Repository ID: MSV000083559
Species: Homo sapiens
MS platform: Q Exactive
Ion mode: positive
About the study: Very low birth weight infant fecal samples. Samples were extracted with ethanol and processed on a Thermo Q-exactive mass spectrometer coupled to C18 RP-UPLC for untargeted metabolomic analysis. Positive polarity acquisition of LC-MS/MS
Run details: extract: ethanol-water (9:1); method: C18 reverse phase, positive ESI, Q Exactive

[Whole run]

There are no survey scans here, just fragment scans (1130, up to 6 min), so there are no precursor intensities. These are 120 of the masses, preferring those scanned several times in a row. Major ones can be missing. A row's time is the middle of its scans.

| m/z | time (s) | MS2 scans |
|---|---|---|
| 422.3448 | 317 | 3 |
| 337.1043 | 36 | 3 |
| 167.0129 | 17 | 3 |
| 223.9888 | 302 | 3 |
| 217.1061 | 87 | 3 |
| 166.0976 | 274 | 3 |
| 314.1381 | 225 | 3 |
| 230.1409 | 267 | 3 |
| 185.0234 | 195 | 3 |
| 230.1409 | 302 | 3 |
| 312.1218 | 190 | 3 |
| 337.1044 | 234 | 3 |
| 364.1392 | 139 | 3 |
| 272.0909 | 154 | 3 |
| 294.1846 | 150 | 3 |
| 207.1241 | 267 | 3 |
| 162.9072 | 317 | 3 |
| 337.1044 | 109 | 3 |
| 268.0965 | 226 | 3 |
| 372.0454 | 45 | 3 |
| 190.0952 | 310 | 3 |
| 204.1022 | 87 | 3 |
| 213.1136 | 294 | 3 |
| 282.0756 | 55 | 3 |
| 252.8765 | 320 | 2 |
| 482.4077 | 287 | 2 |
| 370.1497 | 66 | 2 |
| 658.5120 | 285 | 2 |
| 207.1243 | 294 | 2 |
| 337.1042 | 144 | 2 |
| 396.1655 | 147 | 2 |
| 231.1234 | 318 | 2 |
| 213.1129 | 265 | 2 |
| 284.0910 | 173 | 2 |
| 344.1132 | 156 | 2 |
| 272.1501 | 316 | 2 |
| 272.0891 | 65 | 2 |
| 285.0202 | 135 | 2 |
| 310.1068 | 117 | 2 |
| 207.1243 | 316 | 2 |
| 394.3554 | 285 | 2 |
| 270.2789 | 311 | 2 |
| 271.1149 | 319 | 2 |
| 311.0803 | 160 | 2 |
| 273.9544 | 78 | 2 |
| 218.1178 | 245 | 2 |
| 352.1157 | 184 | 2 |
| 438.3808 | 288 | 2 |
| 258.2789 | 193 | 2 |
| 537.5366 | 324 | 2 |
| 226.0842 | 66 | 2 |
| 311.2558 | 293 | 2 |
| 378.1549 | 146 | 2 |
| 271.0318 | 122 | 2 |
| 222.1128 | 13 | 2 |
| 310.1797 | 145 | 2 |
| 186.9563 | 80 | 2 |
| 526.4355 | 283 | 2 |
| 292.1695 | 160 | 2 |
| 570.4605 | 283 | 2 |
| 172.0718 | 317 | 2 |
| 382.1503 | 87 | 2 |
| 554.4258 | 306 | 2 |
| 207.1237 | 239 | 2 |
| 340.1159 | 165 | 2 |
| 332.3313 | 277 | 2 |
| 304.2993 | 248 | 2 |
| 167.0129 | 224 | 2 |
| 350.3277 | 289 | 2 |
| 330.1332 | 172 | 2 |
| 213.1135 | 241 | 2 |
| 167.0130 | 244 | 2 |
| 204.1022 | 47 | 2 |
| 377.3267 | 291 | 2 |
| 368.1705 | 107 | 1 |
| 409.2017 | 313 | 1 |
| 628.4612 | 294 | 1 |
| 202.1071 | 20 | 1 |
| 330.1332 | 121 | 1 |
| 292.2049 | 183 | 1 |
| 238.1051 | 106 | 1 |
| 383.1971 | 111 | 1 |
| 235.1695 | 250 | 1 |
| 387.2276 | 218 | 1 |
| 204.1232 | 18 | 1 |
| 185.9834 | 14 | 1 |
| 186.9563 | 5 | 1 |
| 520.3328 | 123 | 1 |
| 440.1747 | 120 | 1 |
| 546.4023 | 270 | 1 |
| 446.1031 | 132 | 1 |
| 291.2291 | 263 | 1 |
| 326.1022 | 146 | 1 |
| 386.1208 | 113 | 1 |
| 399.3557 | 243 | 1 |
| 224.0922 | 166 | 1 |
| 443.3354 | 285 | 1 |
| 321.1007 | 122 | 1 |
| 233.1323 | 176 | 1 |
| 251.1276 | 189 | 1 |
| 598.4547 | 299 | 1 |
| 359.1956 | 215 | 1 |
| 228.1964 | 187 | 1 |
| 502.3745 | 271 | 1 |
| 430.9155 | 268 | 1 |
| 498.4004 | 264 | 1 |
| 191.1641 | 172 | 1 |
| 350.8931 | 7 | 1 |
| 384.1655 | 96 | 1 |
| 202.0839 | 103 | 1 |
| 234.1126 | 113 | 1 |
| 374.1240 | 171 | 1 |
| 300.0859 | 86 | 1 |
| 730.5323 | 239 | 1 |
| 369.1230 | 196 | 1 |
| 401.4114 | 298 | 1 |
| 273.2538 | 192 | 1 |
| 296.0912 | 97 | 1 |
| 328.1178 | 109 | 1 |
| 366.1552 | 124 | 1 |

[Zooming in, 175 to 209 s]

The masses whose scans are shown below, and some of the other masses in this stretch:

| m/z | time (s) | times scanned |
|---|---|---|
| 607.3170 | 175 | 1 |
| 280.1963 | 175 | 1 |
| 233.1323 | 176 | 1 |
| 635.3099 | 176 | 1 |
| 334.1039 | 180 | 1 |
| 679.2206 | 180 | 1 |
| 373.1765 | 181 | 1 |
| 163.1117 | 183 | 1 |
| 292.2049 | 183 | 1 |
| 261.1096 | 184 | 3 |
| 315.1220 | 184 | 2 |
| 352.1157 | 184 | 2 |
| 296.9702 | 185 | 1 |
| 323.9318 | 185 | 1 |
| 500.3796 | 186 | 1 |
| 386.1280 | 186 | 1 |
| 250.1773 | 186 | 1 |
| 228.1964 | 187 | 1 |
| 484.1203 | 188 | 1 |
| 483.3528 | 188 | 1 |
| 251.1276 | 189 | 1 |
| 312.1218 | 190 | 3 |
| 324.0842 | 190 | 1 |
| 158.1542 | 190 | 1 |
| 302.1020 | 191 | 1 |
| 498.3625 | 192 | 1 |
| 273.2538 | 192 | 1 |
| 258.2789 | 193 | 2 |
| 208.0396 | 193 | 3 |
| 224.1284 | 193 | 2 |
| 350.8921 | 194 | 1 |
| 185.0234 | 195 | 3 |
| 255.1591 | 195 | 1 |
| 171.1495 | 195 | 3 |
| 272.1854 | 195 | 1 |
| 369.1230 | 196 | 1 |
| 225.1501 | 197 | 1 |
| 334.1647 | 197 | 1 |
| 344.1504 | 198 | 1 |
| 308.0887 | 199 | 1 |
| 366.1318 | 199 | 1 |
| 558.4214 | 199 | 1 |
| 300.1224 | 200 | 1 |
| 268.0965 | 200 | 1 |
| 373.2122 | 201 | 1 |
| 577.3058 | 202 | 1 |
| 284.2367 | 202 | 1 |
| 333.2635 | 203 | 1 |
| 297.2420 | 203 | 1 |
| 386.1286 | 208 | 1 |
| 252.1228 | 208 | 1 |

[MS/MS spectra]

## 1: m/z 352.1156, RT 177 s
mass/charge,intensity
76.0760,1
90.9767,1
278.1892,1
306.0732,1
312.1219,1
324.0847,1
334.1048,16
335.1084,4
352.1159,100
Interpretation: C18H19NNaO5+; most likely C18H19NO5 as [M+Na]+. No structure assigned.
Peaks:
- m/z 352.1159 C18H19NNaO5+ precursor
- m/z 334.1048 C18H17NNaO4+ (H2O lost)
- m/z 324.0847 C16H15NNaO5+ (C2H4 lost)
- m/z 306.0732 C16H13NNaO4+ (C2H6O lost)
- m/z 76.0760 C3H10NO+

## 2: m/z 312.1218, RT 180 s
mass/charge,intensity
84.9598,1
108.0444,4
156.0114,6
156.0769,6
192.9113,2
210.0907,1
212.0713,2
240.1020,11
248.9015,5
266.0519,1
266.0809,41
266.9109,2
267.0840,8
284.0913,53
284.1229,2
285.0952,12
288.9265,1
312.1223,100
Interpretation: C18H18NO4+; most likely C18H17NO4 as [M+H]+. No structure assigned.
Peaks:
- m/z 312.1223 C18H18NO4+ precursor
- m/z 284.0913 C16H14NO4+ (C2H4 lost)
- m/z 266.0809 C16H12NO3+ (C2H6O lost)
- m/z 240.1020 C15H14NO2+ (C3H4O2 lost)
- m/z 108.0444 C6H6NO+

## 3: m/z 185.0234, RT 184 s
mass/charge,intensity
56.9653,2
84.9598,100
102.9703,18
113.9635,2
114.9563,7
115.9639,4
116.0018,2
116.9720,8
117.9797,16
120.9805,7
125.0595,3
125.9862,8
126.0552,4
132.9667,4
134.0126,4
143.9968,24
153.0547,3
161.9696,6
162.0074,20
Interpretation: Probably not a sample metabolite as such: calcium adduct ion, CaC5H9N2O3+.

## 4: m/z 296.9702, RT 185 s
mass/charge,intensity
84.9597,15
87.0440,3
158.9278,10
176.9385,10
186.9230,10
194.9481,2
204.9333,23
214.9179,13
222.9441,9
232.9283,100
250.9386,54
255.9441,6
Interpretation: Reads as inorganic or metal-containing ion.

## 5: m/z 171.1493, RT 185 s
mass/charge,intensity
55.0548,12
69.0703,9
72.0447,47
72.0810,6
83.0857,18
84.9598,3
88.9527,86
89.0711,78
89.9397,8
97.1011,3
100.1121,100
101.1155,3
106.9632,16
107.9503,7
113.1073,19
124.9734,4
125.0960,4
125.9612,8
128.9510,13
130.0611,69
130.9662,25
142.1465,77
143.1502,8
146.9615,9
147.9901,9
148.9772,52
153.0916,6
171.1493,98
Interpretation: C9H19N2O+; most likely C9H18N2O as [M+H]+. No structure assigned.
Possible structures for C9H18N2O [M+H]+ (probability):
- 3-Cyclohexyl-1,1-dimethylurea, CN(C)C(=O)NC1CCCCC1: 0.32
- 1-Cyclohexyl-3-ethylurea, CCNC(=O)NC1CCCCC1: 0.04
- none of these: 0.64
Peaks:
- m/z 171.1493 C9H19N2O+ precursor
- m/z 113.1073 C6H13N2+ (C3H6O lost)
- m/z 100.1121 C6H14N+ (C3H5NO lost)
- m/z 89.0711 C3H9N2O+ (C6H10 lost)
- m/z 83.0857 C6H11+ (C3H8N2O lost)
- m/z 72.0810 C4H10N+ (C5H9NO lost)
- m/z 72.0447 C3H6NO+ (C6H13N lost)
- m/z 69.0703 C5H9+ (C4H10N2O lost)
- m/z 55.0548 C4H7+ (C5H12N2O lost)

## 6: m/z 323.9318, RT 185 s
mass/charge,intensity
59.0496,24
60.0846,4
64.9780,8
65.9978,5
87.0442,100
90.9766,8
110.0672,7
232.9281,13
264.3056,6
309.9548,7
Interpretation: Reads as inorganic or metal-containing ion. This scan alone may not settle the call.

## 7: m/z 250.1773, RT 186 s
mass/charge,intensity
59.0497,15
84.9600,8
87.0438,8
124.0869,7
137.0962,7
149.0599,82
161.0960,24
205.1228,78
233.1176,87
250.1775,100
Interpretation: Ion formula C13H25NNaO2+; adduct and structure open. This ion alone may not settle the call. Some main peaks are unassigned, so the spectrum may be mixed.

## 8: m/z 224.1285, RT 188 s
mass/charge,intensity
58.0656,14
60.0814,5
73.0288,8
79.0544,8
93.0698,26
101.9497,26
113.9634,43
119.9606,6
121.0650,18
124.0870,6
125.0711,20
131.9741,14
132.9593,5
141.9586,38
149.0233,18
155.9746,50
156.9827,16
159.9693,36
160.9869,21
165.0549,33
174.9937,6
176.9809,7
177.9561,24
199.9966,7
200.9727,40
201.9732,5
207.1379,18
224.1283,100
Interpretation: Best ion formula, uncertain: C12H18NO3+. This scan alone may not settle the call. Some main peaks are unassigned, so the spectrum may be mixed.

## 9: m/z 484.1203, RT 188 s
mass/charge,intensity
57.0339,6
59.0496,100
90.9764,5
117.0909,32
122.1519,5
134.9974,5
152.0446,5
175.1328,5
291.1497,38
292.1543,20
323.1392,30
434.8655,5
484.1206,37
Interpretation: Fragments with one fitting formula: 59.0496 C3H7O+, 57.0339 C3H5O+.

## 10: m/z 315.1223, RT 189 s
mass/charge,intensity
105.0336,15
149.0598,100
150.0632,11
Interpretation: [M+H]+ of C18H18O5, probably Diethylene glycol dibenzoate, O=C(OCCOCCOC(=O)c1ccccc1)c1ccccc1.
Possible structures for C18H18O5 [M+H]+ (probability):
- Diethylene glycol dibenzoate, O=C(OCCOCCOC(=O)c1ccccc1)c1ccccc1: 0.84
- none of these: 0.16
Peaks:
- m/z 149.0598 C9H9O2+ (C9H10O3 lost)
- m/z 105.0336 C7H5O+ benzoyl

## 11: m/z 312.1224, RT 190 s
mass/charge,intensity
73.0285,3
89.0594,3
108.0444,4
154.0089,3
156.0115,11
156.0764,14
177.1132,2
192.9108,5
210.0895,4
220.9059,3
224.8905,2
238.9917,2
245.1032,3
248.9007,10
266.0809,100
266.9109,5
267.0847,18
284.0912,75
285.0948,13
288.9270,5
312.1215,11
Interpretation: C18H18NO4+; most likely C18H17NO4 as [M+H]+. No structure assigned. This scan alone may not settle the call.
Peaks:
- m/z 312.1215 C18H18NO4+ precursor
- m/z 284.0912 C16H14NO4+ (C2H4 lost)
- m/z 266.0809 C16H12NO3+ (C2H6O lost)
- m/z 108.0444 C6H6NO+

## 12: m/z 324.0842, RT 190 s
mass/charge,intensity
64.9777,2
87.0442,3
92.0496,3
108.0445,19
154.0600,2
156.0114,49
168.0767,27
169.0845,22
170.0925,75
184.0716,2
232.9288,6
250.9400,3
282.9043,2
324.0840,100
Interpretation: Best ion formula, uncertain: C16H15NNaO5+. This ion alone may not settle the call.

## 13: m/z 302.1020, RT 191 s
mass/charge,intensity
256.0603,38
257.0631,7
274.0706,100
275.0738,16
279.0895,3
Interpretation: Best ion formula, uncertain: C16H16NO5+.
Possible structures for C16H15NO5 [M+H]+ (probability):
- CCOC(=O)c1cn2c(cc1=O)-c1cc(O)c(O)cc1CC2: 0.07
- CCOC(=O)c1cn2c3c(cc(OC)cc3c1=O)C(=O)CC2: 0.07
- none of these: 0.86
Peaks:
- m/z 274.0706 C14H12NO5+ (C2H4 lost)
- m/z 256.0603 C14H10NO4+ (C2H6O lost)

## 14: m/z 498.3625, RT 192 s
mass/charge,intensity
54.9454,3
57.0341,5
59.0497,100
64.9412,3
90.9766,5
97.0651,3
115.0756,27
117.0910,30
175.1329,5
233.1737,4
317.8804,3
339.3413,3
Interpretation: C24H52NO9+; most likely C24H48O9 as [M+NH4]+. No structure assigned. Class: Organooxygen compounds.
Peaks:
- m/z 233.1737 C12H25O4+
- m/z 175.1329 C9H19O3+
- m/z 117.0910 C6H13O2+
- m/z 115.0756 C6H11O2+
- m/z 59.0497 C3H7O+
- m/z 57.0341 C3H5O+

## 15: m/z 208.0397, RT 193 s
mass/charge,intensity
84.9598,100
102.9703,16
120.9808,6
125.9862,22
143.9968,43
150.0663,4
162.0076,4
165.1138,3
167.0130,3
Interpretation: Probably not a sample metabolite as such: calcium adduct ion, CaC7H10N3O2+.

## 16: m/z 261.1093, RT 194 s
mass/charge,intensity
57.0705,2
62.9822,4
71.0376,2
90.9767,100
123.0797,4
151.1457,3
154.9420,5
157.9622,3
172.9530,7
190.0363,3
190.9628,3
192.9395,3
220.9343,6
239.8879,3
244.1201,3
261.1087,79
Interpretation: Reads as inorganic or metal-containing ion.

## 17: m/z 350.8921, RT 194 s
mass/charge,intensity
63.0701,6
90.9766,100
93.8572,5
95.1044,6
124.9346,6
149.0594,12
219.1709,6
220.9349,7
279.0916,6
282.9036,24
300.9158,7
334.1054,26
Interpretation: Reads as inorganic or metal-containing ion. This scan alone may not settle the call.

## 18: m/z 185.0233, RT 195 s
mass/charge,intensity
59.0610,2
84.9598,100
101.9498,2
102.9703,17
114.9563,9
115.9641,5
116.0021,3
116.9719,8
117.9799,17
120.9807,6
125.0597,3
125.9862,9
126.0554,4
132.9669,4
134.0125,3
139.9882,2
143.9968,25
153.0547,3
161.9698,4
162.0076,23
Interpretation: Reads as inorganic or metal-containing ion.

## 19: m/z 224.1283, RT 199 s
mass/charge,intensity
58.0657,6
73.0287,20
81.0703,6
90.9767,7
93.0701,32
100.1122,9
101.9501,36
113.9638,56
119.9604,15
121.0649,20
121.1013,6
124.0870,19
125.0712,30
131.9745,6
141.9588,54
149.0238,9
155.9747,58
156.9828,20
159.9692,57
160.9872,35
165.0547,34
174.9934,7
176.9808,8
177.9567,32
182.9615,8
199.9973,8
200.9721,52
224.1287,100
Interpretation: Best ion formula, uncertain: C12H18NO3+. This scan alone may not settle the call. Some main peaks are unassigned, so the spectrum may be mixed.

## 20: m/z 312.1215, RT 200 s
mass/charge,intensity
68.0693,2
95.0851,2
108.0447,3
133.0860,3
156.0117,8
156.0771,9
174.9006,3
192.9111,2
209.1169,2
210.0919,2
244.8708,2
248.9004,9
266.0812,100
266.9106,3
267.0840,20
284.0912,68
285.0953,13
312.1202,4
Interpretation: C18H18NO4+; most likely C18H17NO4 as [M+H]+. No structure assigned. This scan alone may not settle the call.
Peaks:
- m/z 312.1202 C18H18NO4+ precursor
- m/z 284.0912 C16H14NO4+ (C2H4 lost)
- m/z 266.0812 C16H12NO3+ (C2H6O lost)

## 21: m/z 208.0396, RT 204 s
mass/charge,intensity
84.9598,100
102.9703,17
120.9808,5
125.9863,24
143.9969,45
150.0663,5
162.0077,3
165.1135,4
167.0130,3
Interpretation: Probably not a sample metabolite as such: calcium adduct ion, CaC7H10N3O2+.

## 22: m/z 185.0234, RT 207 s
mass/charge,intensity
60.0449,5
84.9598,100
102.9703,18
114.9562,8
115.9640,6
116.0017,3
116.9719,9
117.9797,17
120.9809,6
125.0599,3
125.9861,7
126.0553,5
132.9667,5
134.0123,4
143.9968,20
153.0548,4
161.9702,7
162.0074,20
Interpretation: Probably not a sample metabolite as such: calcium adduct ion, CaC5H9N2O3+.

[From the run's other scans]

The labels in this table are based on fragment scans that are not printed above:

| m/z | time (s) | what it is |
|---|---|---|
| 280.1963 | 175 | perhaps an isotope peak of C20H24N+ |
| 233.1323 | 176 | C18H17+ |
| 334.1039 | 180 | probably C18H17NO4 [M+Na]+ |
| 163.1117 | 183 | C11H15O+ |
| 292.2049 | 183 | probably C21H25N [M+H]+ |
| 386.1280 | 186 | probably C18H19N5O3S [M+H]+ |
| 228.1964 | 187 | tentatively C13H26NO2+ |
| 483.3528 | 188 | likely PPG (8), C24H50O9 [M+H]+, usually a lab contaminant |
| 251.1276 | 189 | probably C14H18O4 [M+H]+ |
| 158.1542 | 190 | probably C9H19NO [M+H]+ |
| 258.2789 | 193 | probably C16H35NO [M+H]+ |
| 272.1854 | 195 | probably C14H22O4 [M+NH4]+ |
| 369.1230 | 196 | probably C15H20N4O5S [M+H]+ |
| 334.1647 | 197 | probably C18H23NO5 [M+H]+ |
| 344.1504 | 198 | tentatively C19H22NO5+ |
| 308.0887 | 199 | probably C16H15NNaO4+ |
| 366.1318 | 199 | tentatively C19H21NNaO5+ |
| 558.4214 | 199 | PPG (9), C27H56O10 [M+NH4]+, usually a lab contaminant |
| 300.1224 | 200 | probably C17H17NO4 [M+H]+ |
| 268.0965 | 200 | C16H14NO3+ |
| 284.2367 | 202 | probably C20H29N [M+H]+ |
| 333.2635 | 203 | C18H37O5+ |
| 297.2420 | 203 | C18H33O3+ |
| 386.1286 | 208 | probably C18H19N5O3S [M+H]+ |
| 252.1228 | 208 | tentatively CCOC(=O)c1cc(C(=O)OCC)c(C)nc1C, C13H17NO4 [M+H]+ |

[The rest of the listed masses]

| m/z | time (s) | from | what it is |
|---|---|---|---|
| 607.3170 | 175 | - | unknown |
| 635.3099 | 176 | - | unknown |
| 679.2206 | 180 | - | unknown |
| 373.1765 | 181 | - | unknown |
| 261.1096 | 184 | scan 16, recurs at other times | probably an inorganic or metal-containing ion (perhaps background, or a peak's tail) |
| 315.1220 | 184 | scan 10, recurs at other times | likely Diethylene glycol dibenzoate, C18H18O5 [M+H]+, usually a lab contaminant (perhaps background, or a peak's tail) |
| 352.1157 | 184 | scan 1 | probably C18H19NO5 [M+Na]+ |
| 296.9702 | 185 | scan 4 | probably an inorganic or metal-containing ion |
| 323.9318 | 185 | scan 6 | probably an inorganic or metal-containing ion |
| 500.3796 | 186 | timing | probably [M+NH4]+ of the molecule that gives 483.3528 (likely PPG (8)), usually a lab contaminant |
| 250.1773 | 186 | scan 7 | probably C13H25NNaO2+ (the spectrum may be mixed) |
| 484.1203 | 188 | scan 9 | unknown |
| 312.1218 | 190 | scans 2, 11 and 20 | probably C18H17NO4 [M+H]+ |
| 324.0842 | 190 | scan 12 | tentatively C16H15NNaO5+ |
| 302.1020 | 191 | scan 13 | tentatively C16H16NO5+ |
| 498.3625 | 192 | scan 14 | probably C24H48O9 [M+NH4]+ |
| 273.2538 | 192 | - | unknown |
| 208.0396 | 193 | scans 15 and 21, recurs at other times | probably a calcium adduct ion (perhaps background, or a peak's tail) |
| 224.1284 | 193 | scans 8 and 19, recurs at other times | tentatively C12H18NO3+ (the spectrum may be mixed) (perhaps background, or a peak's tail) |
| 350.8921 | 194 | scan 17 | probably an inorganic or metal-containing ion |
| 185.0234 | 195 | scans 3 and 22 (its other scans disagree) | probably a calcium adduct ion |
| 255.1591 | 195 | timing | probably [M+H]+ of the molecule that gives 272.1854 (C14H22O4) |
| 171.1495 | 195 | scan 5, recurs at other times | probably C9H18N2O [M+H]+ (perhaps background, or a peak's tail) |
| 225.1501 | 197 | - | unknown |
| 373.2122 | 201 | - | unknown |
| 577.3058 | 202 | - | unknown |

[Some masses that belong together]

- At 188 s, 2 masses probably come from one molecule, likely PPG (8) (C24H50O9), usually a lab contaminant: 483.3528 [M+H]+ and 500.3796 [M+NH4]+.
- At 195 s, 2 masses probably come from one molecule, C14H22O4: 272.1854 [M+NH4]+ and 255.1591 [M+H]+.